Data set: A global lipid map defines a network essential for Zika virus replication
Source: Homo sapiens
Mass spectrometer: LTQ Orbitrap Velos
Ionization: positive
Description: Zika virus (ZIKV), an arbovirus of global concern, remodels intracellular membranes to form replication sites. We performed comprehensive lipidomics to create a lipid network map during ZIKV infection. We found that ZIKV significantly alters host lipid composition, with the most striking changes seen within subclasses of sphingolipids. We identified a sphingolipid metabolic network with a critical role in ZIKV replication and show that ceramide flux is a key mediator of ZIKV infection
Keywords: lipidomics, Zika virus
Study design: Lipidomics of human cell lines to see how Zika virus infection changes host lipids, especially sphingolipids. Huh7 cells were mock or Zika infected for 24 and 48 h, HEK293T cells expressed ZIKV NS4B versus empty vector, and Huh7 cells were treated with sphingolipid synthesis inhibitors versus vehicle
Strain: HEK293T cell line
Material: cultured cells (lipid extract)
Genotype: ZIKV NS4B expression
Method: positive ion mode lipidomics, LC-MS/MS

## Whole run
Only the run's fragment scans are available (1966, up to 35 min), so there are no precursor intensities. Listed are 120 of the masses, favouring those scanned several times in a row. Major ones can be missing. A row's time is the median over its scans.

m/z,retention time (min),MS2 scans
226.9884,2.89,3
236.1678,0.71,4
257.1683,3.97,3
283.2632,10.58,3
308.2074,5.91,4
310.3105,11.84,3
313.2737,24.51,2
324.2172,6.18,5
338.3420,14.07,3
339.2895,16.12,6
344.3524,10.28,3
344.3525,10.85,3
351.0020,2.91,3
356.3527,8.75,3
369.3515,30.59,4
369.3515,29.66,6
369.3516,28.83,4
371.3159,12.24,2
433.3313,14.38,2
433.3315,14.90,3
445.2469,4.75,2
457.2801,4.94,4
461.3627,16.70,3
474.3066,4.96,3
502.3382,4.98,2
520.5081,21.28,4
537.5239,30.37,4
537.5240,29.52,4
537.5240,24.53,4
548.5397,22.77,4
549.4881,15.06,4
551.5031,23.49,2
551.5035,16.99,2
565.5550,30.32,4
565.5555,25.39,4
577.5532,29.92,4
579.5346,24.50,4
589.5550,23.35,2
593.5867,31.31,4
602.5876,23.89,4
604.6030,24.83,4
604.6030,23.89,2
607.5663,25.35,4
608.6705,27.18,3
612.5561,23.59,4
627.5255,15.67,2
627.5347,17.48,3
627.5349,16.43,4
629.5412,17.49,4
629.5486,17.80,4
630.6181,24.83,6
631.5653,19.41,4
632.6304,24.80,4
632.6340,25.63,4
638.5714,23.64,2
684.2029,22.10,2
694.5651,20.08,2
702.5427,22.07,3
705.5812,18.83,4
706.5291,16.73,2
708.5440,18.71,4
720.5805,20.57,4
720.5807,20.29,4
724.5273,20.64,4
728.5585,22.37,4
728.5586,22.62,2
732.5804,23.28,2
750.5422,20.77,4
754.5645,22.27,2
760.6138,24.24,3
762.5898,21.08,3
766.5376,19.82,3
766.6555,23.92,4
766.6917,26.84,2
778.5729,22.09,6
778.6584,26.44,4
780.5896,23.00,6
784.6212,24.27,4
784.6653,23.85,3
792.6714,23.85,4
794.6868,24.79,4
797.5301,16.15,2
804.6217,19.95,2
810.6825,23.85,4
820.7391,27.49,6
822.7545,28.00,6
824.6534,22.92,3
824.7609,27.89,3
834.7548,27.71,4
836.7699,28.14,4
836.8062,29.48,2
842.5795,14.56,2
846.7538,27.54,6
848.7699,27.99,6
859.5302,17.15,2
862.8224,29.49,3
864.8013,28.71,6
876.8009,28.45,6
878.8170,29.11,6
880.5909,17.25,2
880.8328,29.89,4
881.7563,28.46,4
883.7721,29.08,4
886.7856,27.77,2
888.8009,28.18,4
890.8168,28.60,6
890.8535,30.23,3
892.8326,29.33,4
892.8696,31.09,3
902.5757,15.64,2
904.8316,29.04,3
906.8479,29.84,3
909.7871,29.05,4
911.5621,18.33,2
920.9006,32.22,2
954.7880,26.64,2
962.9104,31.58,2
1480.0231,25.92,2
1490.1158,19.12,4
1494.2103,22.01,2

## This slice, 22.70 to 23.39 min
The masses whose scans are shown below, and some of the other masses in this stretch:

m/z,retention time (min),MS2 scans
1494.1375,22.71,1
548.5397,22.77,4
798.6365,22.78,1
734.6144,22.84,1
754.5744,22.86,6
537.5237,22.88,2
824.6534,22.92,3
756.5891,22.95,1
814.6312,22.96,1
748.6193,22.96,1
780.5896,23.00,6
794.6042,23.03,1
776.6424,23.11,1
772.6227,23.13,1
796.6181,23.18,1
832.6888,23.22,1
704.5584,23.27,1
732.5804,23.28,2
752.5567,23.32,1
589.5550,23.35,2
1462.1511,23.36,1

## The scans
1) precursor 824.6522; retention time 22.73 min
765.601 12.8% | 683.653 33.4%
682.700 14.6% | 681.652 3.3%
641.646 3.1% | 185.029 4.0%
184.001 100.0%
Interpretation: Ion C48H91NO7P+, likely [M+H]+ of C48H90NO7P; structure open. A better scan would help confirm this. (p = 0.75).
Peaks: m/z 184.001 C3H7NO6P+; m/z 765.601 C45H84NO6P+•

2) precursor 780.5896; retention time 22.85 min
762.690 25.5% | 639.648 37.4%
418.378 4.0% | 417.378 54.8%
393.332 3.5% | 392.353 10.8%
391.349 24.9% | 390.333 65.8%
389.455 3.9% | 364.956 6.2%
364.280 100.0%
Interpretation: Best ion formula, uncertain: C45H83NO7P+.

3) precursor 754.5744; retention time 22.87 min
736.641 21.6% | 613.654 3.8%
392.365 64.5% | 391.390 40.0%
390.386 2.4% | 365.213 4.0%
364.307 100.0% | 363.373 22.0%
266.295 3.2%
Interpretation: Composition C43H81NO7P+; not identified further. A better scan would help confirm this.

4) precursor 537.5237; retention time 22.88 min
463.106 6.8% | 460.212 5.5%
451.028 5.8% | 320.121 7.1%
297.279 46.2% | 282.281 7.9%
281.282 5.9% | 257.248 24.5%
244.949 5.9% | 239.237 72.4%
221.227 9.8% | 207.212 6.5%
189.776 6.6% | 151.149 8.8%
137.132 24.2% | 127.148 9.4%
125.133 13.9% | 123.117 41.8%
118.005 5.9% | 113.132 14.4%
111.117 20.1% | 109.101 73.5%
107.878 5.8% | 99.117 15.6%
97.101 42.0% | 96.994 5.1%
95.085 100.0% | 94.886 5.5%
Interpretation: Formula candidates: C35H69O3+, score 0.84. If right, neutral C35H68O3, [M+H]+. Assuming C35H69O3+: assigned ions: 297.279 C19H37O2+, 257.248 C16H33O2+, 239.237 C16H31O+, 221.227 C16H29+, 207.212 C15H27+, 137.132 C10H17+, 127.148 C9H19+, 125.133 C9H17+, 123.117 C9H15+, 113.132 C8H17+, 111.117 C8H15+, 109.101 C8H13+, 99.117 C7H15+, 97.101 C7H13+, 95.085 C7H11+.

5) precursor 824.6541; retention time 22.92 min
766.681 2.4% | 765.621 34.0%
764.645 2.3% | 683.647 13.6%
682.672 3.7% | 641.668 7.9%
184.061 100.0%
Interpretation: Likely the lipid PC O-40:4 (C48H90NO7P, [M+H]+). A better scan would help confirm this. (p = 0.80).
Peaks: m/z 184.061 C8H10NO4+; m/z 683.647 C43H88O3P+

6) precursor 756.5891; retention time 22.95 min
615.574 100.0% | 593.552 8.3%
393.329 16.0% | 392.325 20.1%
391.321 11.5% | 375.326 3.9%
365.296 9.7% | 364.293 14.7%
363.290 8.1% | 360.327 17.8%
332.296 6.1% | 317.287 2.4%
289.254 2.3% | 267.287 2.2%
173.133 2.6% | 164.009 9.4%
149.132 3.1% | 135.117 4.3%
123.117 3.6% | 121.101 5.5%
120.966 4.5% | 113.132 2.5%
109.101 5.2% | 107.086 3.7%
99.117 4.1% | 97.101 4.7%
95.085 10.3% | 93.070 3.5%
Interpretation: Ion C43H83NO7P+, likely [M+H]+ of C43H82NO7P; structure open. (p = 0.83).
Peaks: m/z 95.085 C7H11+; m/z 97.101 C7H13+; m/z 99.117 C7H15+; m/z 109.101 C8H13+; m/z 121.101 C9H13+; m/z 135.117 C10H15+; m/z 332.296 C22H38NO+; m/z 360.327 C24H42NO+; m/z 363.290 C23H39O3+; m/z 391.321 C25H43O3+; m/z 593.552 C38H73O4+; m/z 615.574 C41H75O3+

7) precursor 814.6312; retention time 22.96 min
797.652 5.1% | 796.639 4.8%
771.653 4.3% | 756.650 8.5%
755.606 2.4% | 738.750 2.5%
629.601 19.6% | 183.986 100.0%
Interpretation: Best ion formula, uncertain: C46H89NO8P+.

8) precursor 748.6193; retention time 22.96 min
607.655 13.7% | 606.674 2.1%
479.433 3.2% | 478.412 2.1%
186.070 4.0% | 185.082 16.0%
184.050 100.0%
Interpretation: Best ion formula, uncertain: C42H87NO7P+. (p = 0.56).
Peaks: m/z 185.082 C9H13O4+

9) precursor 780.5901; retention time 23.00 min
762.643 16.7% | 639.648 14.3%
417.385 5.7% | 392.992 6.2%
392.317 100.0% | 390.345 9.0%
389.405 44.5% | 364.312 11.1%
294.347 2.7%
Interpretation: Composition C45H83NO7P+; not identified further. A better scan would help confirm this. (p = 0.98).
Peaks: m/z 392.317 C24H42NO3+

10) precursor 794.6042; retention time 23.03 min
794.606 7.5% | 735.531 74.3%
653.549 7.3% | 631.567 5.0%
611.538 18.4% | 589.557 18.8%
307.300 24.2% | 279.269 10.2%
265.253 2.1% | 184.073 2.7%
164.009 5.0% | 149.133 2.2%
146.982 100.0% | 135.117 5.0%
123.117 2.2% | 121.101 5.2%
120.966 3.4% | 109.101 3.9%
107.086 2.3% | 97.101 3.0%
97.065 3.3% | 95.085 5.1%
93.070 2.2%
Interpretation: A weak lead: PC O-36:2, C44H86NO7P, [M+Na]+. (p = 0.65).
Peaks: m/z 95.085 C7H11+; m/z 121.101 C9H13+; m/z 135.117 C10H15+; m/z 146.982 C2H5NaO4P+; m/z 164.009 C2H8NNaO4P+; m/z 279.269 C19H35O+; m/z 307.300 C21H39O+; m/z 589.557 C39H73O3+; m/z 611.538 C39H72NaO3+; m/z 631.567 C41H75O4+; m/z 735.531 C41H77NaO7P+ loss of C3H9N; m/z 794.606 C44H86NNaO7P+ (precursor)

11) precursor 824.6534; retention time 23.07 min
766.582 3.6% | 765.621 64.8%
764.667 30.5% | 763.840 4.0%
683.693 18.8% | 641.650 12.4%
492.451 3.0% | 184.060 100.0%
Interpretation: Likely the lipid PC O-40:4 (C48H90NO7P, [M+H]+). A better scan would help confirm this. (p = 0.85).
Peaks: m/z 184.060 C8H10NO4+

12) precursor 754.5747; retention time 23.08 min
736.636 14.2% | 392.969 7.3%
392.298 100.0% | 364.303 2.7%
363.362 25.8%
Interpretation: Composition C43H81NO7P+; not identified further. A better scan would help confirm this.

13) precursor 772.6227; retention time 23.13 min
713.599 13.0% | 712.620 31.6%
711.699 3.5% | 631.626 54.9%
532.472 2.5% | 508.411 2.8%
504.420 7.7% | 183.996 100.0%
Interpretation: Best ion formula, uncertain: C44H87NO7P+. A better scan would help confirm this.

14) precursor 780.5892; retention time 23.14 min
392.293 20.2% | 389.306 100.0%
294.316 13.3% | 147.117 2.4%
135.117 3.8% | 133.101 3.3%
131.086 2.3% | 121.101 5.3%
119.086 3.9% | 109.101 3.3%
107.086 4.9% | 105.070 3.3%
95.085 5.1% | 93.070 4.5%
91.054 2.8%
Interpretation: Composition C45H83NO7P+; not identified further. (p = 1.00).
Peaks: m/z 93.070 C7H9+; m/z 95.085 C7H11+; m/z 107.086 C8H11+; m/z 121.101 C9H13+; m/z 294.316 C20H40N+; m/z 389.306 C25H41O3+; m/z 392.293 C20H43NO4P+

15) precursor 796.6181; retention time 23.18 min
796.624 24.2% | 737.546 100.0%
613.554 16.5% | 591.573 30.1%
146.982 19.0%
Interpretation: Likely the lipid PC O-36:1 (C44H88NO7P, [M+Na]+). (p = 0.73).
Peaks: m/z 146.982 C2H5NaO4P+; m/z 591.573 C39H75O3+; m/z 737.546 C41H79NaO7P+ loss of C3H9N; m/z 796.624 C44H88NNaO7P+ (precursor)

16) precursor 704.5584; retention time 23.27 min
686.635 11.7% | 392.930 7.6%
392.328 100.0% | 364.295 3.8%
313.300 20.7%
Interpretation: Ion C39H79NO7P+, likely [M+H]+ of C39H78NO7P; structure open. A better scan would help confirm this. (p = 0.70).
Peaks: m/z 392.328 C21H47NO3P+

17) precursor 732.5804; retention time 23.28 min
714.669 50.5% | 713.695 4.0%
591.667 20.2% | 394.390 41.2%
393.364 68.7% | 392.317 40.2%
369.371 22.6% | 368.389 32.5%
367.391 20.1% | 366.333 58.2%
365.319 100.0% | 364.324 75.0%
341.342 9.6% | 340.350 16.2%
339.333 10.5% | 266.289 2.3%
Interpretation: Best ion formula, uncertain: C41H81NO7P+. The selected precursor is its M+2 isotope peak.

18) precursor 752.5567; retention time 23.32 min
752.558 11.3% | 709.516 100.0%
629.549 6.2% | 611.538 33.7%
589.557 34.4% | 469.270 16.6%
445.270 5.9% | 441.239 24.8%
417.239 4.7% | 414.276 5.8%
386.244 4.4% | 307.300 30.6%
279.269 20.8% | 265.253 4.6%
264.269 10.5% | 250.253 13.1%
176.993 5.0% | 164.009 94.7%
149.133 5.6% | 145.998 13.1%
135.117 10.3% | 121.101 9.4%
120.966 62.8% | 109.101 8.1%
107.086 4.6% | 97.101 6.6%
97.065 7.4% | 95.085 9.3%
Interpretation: A weak lead: PE O-36:2, C41H80NO7P, [M+Na]+. This ion alone may not settle the call. (p = 0.70).
Peaks: m/z 95.085 C7H11+; m/z 97.065 C6H9O+; m/z 97.101 C7H13+; m/z 107.086 C8H11+; m/z 109.101 C8H13+; m/z 121.101 C9H13+; m/z 135.117 C10H15+; m/z 145.998 C2H6NNaO3P+; m/z 149.133 C11H17+; m/z 164.009 C2H8NNaO4P+; m/z 176.993 C3H7NaO5P+; m/z 250.253 C17H32N+; m/z 264.269 C18H34N+; m/z 265.253 C18H33O+; m/z 279.269 C19H35O+; m/z 307.300 C21H39O+; m/z 386.244 C18H38NNaO4P+; m/z 441.239 C21H39NaO6P+; m/z 445.270 C21H43NaO6P+; m/z 469.270 C23H43NaO6P+; m/z 589.557 C39H73O3+; m/z 611.538 C39H72NaO3+; m/z 629.549 C39H74NaO4+; m/z 709.516 C39H75NaO7P+ loss of C2H5N; m/z 752.558 C41H80NNaO7P+ (precursor)

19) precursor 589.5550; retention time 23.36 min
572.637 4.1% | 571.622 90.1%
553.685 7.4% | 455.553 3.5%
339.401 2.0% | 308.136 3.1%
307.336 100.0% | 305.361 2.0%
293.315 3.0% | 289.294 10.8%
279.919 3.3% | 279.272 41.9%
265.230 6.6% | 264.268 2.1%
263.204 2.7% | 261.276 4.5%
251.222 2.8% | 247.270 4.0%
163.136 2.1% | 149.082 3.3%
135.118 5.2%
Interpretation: Composition C39H73O3+; not identified further. A better scan would help confirm this. Some main peaks are unassigned, so the spectrum may be mixed.

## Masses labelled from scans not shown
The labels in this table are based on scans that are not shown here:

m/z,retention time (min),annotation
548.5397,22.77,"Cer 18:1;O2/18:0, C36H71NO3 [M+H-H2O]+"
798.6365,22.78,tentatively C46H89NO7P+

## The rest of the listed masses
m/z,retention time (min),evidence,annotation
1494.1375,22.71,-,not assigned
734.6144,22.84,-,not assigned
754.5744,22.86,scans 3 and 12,probably C43H81NO7P+
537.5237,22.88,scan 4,not assigned
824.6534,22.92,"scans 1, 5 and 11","likely PC O-40:4, C48H90NO7P [M+H]+"
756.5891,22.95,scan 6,probably C43H82NO7P [M+H]+
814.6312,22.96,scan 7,tentatively C46H89NO8P+
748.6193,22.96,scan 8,tentatively C42H87NO7P+
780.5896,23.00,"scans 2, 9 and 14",tentatively C45H83NO7P+
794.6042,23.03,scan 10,"tentatively PC O-36:2, C44H86NO7P [M+Na]+"
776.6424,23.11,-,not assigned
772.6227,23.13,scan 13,tentatively C44H87NO7P+
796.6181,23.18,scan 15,"likely PC O-36:1, C44H88NO7P [M+Na]+"
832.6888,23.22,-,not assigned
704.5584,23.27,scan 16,probably C39H78NO7P [M+H]+
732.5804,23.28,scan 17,perhaps an isotope peak of C41H81NO7P+
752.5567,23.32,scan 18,"tentatively PE O-36:2, C41H80NO7P [M+Na]+"
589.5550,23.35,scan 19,probably C39H73O3+ (the spectrum may be mixed)
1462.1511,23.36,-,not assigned